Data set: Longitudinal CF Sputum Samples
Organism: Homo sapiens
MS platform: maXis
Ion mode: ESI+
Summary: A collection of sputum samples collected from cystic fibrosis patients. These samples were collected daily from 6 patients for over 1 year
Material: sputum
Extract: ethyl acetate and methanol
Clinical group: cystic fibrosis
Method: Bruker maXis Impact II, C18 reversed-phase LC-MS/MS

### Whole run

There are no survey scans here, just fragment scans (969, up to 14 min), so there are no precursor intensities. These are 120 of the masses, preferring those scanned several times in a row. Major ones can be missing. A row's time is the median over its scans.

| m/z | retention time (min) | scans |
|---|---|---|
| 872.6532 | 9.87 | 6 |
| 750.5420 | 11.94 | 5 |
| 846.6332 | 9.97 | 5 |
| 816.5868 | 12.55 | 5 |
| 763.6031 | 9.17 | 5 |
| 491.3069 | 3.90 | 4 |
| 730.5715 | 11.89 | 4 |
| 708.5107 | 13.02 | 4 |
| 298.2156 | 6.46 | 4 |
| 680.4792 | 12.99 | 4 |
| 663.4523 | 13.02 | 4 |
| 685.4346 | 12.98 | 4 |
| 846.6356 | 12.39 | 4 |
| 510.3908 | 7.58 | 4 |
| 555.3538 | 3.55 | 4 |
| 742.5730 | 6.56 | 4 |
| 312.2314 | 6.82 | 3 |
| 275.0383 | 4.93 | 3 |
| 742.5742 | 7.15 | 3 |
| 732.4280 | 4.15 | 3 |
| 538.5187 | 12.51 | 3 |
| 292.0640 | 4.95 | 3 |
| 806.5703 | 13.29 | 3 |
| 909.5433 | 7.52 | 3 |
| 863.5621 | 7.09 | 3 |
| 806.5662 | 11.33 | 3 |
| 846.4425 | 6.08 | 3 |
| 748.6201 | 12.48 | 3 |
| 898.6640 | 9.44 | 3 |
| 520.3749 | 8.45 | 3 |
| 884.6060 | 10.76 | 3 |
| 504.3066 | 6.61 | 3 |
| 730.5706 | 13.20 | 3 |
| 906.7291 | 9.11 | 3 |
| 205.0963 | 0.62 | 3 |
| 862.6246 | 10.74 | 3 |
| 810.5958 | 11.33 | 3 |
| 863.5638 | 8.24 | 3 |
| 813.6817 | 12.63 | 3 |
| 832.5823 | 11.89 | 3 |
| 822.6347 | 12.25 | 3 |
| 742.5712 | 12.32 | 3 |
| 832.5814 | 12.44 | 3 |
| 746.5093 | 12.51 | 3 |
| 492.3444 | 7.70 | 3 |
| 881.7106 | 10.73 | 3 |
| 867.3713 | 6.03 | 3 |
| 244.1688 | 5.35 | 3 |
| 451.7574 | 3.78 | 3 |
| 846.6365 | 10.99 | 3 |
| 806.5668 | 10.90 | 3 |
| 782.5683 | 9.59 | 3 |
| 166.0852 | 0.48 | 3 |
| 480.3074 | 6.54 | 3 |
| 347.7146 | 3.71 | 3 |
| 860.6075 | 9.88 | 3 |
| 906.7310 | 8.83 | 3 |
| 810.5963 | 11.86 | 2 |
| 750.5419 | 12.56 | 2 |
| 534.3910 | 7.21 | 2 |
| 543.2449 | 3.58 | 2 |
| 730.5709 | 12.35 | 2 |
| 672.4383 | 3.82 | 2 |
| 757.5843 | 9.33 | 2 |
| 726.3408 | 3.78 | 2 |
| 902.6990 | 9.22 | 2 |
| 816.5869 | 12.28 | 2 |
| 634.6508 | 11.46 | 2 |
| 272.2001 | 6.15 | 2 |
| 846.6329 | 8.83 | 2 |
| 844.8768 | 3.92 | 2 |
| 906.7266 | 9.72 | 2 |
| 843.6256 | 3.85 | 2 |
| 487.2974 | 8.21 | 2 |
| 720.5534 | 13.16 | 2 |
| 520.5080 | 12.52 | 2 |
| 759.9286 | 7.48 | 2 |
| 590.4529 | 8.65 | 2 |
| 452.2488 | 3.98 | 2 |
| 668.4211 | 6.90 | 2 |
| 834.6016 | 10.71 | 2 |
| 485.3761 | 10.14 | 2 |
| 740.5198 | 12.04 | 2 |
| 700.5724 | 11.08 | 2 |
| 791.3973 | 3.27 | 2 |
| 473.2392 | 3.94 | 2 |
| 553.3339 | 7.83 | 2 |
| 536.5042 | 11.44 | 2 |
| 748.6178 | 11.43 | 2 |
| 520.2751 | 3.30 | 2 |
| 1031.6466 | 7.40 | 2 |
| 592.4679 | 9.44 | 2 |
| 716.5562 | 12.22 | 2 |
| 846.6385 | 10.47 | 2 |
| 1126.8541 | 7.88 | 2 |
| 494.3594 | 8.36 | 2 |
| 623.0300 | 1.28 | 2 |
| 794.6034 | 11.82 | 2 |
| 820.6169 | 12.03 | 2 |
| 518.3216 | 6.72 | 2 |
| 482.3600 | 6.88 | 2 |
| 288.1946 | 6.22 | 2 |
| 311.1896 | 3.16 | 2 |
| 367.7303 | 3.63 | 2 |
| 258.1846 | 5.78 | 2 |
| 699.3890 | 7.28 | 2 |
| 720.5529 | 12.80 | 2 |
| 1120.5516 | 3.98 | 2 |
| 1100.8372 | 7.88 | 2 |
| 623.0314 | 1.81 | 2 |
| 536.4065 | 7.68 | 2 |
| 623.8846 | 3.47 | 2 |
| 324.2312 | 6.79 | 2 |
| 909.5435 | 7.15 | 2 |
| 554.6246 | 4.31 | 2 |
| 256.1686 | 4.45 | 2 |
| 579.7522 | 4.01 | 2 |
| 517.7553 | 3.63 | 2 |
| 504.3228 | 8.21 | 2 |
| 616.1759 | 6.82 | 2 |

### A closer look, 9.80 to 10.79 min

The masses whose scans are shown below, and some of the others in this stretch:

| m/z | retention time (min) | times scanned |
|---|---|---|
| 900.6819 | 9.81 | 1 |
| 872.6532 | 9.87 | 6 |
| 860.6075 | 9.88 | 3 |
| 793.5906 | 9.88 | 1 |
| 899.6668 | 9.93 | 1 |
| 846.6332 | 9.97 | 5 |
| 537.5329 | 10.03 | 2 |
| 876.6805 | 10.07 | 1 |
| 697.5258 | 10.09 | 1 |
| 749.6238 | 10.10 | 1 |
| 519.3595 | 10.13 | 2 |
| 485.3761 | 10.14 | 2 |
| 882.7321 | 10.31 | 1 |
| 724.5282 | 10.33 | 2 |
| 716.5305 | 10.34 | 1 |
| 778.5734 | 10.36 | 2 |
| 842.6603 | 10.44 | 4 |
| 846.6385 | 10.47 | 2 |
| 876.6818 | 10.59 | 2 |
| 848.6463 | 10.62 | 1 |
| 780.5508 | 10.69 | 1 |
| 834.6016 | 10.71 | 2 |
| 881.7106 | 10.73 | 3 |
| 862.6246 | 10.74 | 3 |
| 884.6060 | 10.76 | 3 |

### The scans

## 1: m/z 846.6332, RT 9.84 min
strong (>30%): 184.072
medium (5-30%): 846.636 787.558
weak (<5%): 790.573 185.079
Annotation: A weak lead: PC O-42:7, C50H88NO7P, [M+H]+. This scan alone may not settle the call. Estimated probability 0.65.
Peak formulas, by exact mass: 185.079: C9H13O4+ | 787.558: C47H80O7P+ loss of C3H9N | 790.573: C46H81NO7P+ loss of C4H8 | 846.636: C50H89NO7P+ precursor

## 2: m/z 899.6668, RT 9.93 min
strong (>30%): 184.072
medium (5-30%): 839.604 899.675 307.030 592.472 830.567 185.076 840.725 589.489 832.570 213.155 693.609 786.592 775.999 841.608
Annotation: Best ion formula, uncertain: C54H93NO7P+. What was isolated is the M+1 isotope of that ion. Estimated probability 0.67.

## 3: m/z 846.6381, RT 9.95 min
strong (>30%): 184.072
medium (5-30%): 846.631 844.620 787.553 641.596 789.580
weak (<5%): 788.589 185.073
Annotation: A weak lead: PC O-42:7, C50H88NO7P, [M+H]+. This scan alone may not settle the call. Estimated probability 0.67.
Peak formulas, by exact mass: 787.553: C47H80O7P+ loss of C3H9N | 788.589: C47H83NO6P+ loss of C3H6O | 846.631: C50H89NO7P+ precursor

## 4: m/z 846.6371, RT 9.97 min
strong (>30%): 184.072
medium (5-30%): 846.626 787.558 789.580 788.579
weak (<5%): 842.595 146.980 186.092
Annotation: A weak lead: PC O-42:7, C50H88NO7P, [M+H]+. This scan alone may not settle the call. Estimated probability 0.69.
Peak formulas, by exact mass: 787.558: C47H80O7P+ loss of C3H9N | 846.626: C50H89NO7P+ precursor

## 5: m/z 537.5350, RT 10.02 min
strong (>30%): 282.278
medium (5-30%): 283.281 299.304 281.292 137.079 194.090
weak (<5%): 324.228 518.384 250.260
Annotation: Tentatively N-[2-(hexadecanoylamino)ethyl]hexadecanamide, CCCCCCCCCCCCCCCC(=O)NCCNC(=O)CCCCCCCCCCCCCCC or a related isomer (C34H68N2O2, [M+H]+). Estimated probability 0.53. Class: Fatty Acyls. This scan alone may not settle the call.
Peak formulas, by exact mass: 281.292: C18H37N2+ | 282.278: C18H36NO+ | 299.304: C18H39N2O+

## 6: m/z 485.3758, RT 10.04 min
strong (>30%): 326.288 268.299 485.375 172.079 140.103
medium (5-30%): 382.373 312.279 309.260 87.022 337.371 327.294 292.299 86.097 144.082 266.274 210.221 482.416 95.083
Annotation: The ion is C27H53N2O3S+. This scan alone may not settle the call.

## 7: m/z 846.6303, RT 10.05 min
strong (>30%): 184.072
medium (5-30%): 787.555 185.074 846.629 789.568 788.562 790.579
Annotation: A weak lead: PC O-42:7, C50H88NO7P, [M+H]+. This scan alone may not settle the call. Estimated probability 0.64.
Peak formulas, by exact mass: 787.555: C47H80O7P+ loss of C3H9N | 846.629: C50H89NO7P+ precursor

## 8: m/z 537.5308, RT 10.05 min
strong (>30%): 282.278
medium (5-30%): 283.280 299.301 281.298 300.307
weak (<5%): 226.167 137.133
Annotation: C34H69N2O2+; most likely C34H68N2O2 as [M+H]+. No structure assigned. This scan alone may not settle the call. Estimated probability 0.79.
Ranked candidates for C34H68N2O2 [M+H]+: N-[2-(hexadecanoylamino)ethyl]hexadecanamide, CCCCCCCCCCCCCCCC(=O)NCCNC(=O)CCCCCCCCCCCCCCC 0.45 | something else 0.55
Peak formulas, by exact mass: 282.278: C18H36NO+

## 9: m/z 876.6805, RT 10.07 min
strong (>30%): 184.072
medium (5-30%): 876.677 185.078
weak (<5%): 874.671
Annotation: C52H95NO7P+; most likely C52H94NO7P as [M+H]+. No structure assigned. Estimated probability 0.85.

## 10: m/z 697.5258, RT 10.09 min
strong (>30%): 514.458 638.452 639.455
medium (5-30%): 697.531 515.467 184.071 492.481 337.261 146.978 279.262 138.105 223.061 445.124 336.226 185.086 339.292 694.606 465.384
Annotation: [M+Na]+ of SM 32:1;O2, C37H75N2O6P. Estimated probability 0.92.

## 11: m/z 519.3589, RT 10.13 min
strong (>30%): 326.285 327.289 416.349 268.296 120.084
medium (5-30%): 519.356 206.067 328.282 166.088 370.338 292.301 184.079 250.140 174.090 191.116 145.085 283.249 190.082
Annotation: C30H51N2O3S+; most likely C30H50N2O3S as [M+H]+. No structure assigned. Estimated probability 0.92. Class: Carboxylic acids and derivatives.
Ranked candidates for C30H50N2O3S [M+H]+: CCCCCCCCC=CCCCCCCCCNC(CS)C(=O)NC(Cc1ccccc1)C(=O)O (in silico) 0.21 | something else 0.79
Peak formulas, by exact mass: 120.084: C5H14NS+ | 145.085: C7H13O3+ | 166.088: C6H16NO2S+ | 174.090: C11H12NO+ | 191.116: C11H15N2O+ | 206.067: C10H10N2O3+• | 268.296: C18H38N+ | 326.285: C20H40NS+ | 328.282: C19H38NO3+ | 416.349: C27H46NO2+ | 519.356: C30H51N2O3S+ precursor

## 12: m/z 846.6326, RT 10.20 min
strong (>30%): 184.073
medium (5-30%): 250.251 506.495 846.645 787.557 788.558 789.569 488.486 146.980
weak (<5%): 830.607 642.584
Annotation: A weak lead: PC O-42:7, C50H88NO7P, [M+H]+. This scan alone may not settle the call. Estimated probability 0.69.
Peak formulas, by exact mass: 250.251: C17H32N+ | 787.557: C47H80O7P+ loss of C3H9N | 789.569: C47H82O7P+ loss of C3H7N

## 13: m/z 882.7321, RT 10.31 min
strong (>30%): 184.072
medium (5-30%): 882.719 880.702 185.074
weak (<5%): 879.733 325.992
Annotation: ether phosphatidylcholine; PC O-44:3; C52H100NO7P; [M+H]+.

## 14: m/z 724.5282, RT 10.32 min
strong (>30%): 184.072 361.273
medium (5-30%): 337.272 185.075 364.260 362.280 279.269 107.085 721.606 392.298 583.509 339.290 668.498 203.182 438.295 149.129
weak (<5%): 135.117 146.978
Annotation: The ion is C41H75NO7P+. Estimated probability 1.00. Class: Glycerophospholipids.
Peak formulas, by exact mass: 107.085: C8H11+ | 337.272: C21H37O3+ | 438.295: C21H45NO6P+ | 668.498: C38H71NO6P+ loss of C3H4O

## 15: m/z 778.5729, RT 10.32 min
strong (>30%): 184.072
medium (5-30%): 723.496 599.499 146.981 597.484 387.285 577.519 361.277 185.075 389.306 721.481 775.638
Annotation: C45H81NO7P+; most likely C45H80NO7P as [M+H]+. No structure assigned. Estimated probability 0.74.
Peak formulas, by exact mass: 387.285: C25H39O3+ | 599.499: C39H67O4+

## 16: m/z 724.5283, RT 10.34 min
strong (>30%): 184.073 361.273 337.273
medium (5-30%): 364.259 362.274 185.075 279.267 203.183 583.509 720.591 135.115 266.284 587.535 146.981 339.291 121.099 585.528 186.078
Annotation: The ion is C41H75NO7P+. Estimated probability 0.94. Class: Glycerophospholipids.
Peak formulas, by exact mass: 135.115: C10H15+ | 279.267: C19H35O+ | 337.273: C21H37O3+ | 364.259: C18H39NO4P+ | 587.535: C39H71O3+

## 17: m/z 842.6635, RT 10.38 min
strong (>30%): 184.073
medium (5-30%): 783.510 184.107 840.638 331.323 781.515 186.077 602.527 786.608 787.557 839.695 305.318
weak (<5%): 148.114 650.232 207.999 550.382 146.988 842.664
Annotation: [M+H]+ of PC 40:2, C48H92NO8P (rule-based lipid annotation). Only the total of carbons and double bonds is known.
Peak formulas, by exact mass: 184.107: C6H19NO3P+ | 207.999: C5H7NO6P+ | 305.318: C22H41+ | 550.382: C28H57NO7P+ | 842.664: C48H93NO8P+ precursor

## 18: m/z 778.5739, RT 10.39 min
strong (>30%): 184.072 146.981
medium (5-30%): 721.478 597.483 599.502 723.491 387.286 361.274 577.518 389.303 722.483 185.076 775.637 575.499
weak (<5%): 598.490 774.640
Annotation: Best ion formula, uncertain: C45H81NO7P+.
Peak formulas, by exact mass: 361.274: C26H35N+• | 387.286: C25H39O3+ | 389.303: C25H41O3+ | 575.499: C37H67O4+ | 598.490: C35H69NO4P+

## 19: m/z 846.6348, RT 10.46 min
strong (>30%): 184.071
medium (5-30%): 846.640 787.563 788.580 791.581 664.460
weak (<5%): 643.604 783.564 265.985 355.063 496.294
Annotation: Best ion formula, uncertain: C50H89NO7P+. This scan alone may not settle the call. Estimated probability 0.75.
Peak formulas, by exact mass: 783.564: C48H80O6P+ | 846.640: C50H89NO7P+ precursor

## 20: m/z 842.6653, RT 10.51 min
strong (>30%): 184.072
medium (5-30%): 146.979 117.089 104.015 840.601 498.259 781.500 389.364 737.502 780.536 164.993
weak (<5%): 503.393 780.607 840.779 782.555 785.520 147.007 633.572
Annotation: C48H93NO8P+; most likely C48H92NO8P as [M+H]+. No structure assigned. This scan alone may not settle the call. Estimated probability 0.90.
Peak formulas, by exact mass: 164.993: C4H6O5P+

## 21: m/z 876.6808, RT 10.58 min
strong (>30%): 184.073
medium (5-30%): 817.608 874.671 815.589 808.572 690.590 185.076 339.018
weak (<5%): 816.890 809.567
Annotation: C52H95NO7P+; most likely C52H94NO7P as [M+H]+. No structure assigned. Estimated probability 0.93. Class: Glycerophospholipids. This scan alone may not settle the call.
Peak formulas, by exact mass: 690.590: C43H81NO3P+ | 817.608: C49H86O7P+ loss of C3H9N

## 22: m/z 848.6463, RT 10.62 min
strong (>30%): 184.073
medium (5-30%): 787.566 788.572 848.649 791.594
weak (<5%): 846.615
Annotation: A weak lead: PC O-42:6, C50H90NO7P, [M+H]+. This scan alone may not settle the call. Estimated probability 0.68.

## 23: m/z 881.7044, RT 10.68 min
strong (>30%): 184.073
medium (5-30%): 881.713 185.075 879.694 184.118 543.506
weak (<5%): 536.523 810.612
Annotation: Best ion formula, uncertain: C51H98N2O7P+.

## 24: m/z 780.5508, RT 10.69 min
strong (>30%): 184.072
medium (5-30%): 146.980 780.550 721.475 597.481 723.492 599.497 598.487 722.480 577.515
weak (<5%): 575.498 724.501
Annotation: Best ion formula, uncertain: C42H80NNaO8P+. Estimated probability 0.62. Class: Glycerophospholipids.
Peak formulas, by exact mass: 146.980: C2H5NaO4P+ | 721.475: C39H71NaO8P+ loss of C3H9N | 780.550: C42H80NNaO8P+ precursor

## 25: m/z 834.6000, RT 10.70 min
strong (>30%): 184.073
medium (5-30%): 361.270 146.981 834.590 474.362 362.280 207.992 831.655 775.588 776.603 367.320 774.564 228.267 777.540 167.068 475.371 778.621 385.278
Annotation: C48H85NO8P+; most likely C48H84NO8P as [M+H]+. No structure assigned. Estimated probability 0.82. Class: Glycerophospholipids.
Peak formulas, by exact mass: 167.068: C9H11O3+ | 228.267: C15H34N+ | 361.270: C23H37O3+ | 777.540: C45H78O8P+ loss of C3H7N | 834.590: C48H85NO8P+ precursor

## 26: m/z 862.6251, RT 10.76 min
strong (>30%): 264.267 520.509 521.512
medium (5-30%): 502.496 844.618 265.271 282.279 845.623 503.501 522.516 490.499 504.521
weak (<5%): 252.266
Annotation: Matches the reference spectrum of Hex2Cer 18:1;O2/16:0: C46H87NO13, ion [M+H]+.
Peak formulas, by exact mass: 252.266: C17H34N+ | 264.267: C18H34N+ | 282.279: C18H36NO+ | 502.496: C34H64NO+

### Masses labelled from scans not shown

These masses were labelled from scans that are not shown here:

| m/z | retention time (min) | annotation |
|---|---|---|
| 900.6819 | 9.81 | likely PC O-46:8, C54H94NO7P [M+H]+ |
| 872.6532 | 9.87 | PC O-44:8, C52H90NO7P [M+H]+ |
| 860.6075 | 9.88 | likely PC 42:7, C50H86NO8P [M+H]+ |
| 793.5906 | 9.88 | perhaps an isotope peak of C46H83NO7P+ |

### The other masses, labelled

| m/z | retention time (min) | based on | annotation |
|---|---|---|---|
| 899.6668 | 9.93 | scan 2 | perhaps an isotope peak of C54H93NO7P+ |
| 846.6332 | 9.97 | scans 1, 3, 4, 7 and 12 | tentatively PC O-42:7, C50H88NO7P [M+H]+ |
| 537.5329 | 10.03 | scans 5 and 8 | tentatively N-[2-(hexadecanoylamino)ethyl]hexadecanamide or an isomer, C34H68N2O2 [M+H]+, usually a lab contaminant |
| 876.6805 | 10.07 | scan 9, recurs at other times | probably C52H94NO7P [M+H]+ (perhaps background, or a peak's tail) |
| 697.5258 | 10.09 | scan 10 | SM 32:1;O2, C37H75N2O6P [M+Na]+ |
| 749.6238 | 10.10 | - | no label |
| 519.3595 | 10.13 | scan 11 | probably C30H50N2O3S [M+H]+ |
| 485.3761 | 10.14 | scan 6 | probably C27H53N2O3S+ |
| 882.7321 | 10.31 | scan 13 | PC O-44:3, C52H100NO7P [M+H]+ |
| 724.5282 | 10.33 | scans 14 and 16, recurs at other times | C41H75NO7P+ (perhaps background, or a peak's tail) |
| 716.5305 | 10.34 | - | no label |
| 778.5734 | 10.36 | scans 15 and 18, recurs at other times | probably C45H80NO7P [M+H]+ (perhaps background, or a peak's tail) |
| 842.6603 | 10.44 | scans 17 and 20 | PC 40:2, C48H92NO8P [M+H]+ |
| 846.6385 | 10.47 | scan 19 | tentatively C50H89NO7P+ |
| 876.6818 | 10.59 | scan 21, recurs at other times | probably C52H94NO7P [M+H]+ (perhaps background, or a peak's tail) |
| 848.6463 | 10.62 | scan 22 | tentatively PC O-42:6, C50H90NO7P [M+H]+ |
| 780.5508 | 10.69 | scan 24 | tentatively C42H80NNaO8P+ |
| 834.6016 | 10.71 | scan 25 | probably C48H84NO8P [M+H]+ |
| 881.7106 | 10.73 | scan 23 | tentatively C51H98N2O7P+ |
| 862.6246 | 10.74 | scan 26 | putatively Hex2Cer 18:1;O2/16:0, C46H87NO13 [M+H]+ |
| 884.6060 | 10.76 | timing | probably [M+Na]+ of the molecule that gives 862.6246 (putatively Hex2Cer 18:1;O2/16:0) |

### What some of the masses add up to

- At 10.74 min, 2 masses probably come from one molecule, putatively Hex2Cer 18:1;O2/16:0 (C46H87NO13): 862.6246 [M+H]+ and 884.6060 [M+Na]+.